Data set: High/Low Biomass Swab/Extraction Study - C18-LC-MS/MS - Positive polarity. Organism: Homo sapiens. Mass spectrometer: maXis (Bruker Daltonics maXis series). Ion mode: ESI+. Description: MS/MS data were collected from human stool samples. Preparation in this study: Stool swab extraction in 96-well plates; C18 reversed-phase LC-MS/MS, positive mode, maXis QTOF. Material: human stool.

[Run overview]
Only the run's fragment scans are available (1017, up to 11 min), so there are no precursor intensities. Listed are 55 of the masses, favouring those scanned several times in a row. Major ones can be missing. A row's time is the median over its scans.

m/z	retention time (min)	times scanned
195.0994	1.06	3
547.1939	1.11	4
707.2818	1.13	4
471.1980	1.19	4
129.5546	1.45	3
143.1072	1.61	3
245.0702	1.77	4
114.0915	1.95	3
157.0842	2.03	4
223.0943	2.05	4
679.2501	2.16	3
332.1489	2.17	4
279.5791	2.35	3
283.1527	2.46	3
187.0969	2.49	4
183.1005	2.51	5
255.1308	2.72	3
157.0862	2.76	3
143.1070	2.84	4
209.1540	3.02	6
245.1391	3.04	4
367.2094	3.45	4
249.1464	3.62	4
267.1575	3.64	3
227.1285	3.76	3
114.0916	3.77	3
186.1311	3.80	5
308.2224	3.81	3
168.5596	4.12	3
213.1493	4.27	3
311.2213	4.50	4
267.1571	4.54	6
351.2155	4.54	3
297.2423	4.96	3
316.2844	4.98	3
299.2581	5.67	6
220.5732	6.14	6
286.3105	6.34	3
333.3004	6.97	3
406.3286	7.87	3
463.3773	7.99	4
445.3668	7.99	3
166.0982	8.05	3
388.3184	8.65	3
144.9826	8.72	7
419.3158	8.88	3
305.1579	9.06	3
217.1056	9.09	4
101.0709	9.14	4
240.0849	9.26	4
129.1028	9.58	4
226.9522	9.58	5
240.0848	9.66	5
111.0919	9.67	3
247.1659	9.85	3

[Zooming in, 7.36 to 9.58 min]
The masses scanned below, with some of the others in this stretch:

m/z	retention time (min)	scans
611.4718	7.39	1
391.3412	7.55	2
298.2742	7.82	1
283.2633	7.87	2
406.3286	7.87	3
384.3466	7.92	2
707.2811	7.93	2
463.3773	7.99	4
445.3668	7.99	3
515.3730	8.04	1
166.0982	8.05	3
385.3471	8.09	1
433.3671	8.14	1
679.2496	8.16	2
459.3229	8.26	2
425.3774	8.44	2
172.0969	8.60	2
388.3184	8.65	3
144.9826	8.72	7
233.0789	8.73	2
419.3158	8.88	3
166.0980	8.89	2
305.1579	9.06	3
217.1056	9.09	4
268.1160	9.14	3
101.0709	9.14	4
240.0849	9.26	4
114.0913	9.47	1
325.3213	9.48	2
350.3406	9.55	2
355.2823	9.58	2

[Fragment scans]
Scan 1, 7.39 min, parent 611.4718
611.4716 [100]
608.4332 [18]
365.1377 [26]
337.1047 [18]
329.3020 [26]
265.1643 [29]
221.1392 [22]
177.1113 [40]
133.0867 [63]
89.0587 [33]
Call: Tentative composition C32H67O10+.

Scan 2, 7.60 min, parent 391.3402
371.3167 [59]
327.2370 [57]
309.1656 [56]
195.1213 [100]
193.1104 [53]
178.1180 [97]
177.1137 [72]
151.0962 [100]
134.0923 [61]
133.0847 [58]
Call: Tentative composition C22H47O5+. A better scan would help confirm this. Much of the strong signal is not assigned to this ion.

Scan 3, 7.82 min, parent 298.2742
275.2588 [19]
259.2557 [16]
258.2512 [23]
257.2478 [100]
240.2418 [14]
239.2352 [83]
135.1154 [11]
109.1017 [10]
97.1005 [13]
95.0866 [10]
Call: The ion is C18H36NO2+. A better scan would help confirm this. Confidence 0.92.
Annotated peaks:
  95.0866 C7H11+
  97.1005 C7H13+
  109.1017 C8H13+
  239.2352 C16H31O+ (loss of C2H5NO)
  257.2478 C16H33O2+ (loss of C2H3N)

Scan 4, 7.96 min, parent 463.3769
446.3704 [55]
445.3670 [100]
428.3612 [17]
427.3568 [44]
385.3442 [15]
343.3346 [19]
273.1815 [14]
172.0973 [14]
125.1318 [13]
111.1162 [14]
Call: Tentative composition C29H51O4+. A better scan would help confirm this. Confidence 0.81.
Annotated peaks:
  111.1162 C8H15+
  125.1318 C9H17+
  343.3346 C25H43+
  385.3442 C27H45O+ (loss of C2H6O3)
  427.3568 C29H47O2+ (loss of 2 H2O)
  445.3670 C29H49O3+ (loss of H2O)

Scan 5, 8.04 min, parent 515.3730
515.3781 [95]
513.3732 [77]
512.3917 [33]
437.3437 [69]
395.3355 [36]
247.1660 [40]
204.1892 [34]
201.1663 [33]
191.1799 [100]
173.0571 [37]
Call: Tentative composition C32H51O5+. Much of the strong signal is not assigned to this ion.

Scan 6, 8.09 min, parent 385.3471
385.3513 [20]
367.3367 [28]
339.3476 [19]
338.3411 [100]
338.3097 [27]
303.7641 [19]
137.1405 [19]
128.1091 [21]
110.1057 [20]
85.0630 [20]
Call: Tentative composition C27H45O+. Much of the strong signal is not assigned to this ion.

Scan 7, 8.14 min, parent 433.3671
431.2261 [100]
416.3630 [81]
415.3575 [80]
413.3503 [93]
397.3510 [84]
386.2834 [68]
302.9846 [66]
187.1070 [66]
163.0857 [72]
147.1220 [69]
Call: Tentative composition C28H49O3+. Much of the strong signal is not assigned to this ion.

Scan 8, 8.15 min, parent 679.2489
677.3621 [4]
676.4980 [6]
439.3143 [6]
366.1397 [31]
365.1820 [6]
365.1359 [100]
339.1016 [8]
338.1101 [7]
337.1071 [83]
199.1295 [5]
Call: Ranked ion formulas (unconfirmed): C33H40N2NaO12+ 0.11. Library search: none.

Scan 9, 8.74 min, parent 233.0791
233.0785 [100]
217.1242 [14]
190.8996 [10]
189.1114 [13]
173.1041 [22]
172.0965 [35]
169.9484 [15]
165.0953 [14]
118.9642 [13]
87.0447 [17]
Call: Small ions: 87.0447 C4H7O2+. Ranked ion formulas (unconfirmed): C8H14ClN4O2+ 0.08. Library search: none.

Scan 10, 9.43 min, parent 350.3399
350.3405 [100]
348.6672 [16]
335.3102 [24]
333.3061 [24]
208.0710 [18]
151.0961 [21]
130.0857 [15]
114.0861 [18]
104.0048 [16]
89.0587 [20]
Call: Tentative composition C23H44NO+. This spectrum alone may not be enough to confirm it. Much of the strong signal is not assigned to this ion.

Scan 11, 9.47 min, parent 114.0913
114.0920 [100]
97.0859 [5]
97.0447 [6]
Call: Tentative composition C6H12NO+. A better scan would help confirm this.

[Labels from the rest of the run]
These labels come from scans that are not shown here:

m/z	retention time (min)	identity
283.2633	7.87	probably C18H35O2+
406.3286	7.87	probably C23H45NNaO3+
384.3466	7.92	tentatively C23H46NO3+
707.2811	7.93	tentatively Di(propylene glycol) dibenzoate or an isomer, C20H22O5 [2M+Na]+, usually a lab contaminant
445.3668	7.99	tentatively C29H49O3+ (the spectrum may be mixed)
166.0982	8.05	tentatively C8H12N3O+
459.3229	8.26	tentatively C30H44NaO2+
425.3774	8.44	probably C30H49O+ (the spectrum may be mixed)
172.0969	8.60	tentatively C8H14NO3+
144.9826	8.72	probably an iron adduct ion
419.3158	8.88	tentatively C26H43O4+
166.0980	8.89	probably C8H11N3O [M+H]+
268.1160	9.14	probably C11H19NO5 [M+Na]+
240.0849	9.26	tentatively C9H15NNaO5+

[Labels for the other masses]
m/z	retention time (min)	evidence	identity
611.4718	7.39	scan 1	tentatively C32H67O10+
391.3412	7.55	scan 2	tentatively C22H47O5+ (the spectrum may be mixed)
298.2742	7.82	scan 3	probably C18H36NO2+
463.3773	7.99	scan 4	tentatively C29H51O4+
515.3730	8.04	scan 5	tentatively C32H51O5+ (the spectrum may be mixed)
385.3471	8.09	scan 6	tentatively C27H45O+ (the spectrum may be mixed)
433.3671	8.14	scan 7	tentatively C28H49O3+ (the spectrum may be mixed)
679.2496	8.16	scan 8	no label
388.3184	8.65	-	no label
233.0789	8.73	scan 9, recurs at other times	no label (perhaps background, or a peak's tail)
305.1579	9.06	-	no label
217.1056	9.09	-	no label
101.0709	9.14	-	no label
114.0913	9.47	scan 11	tentatively C6H12NO+
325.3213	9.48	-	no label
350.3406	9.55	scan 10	tentatively C23H44NO+ (the spectrum may be mixed)
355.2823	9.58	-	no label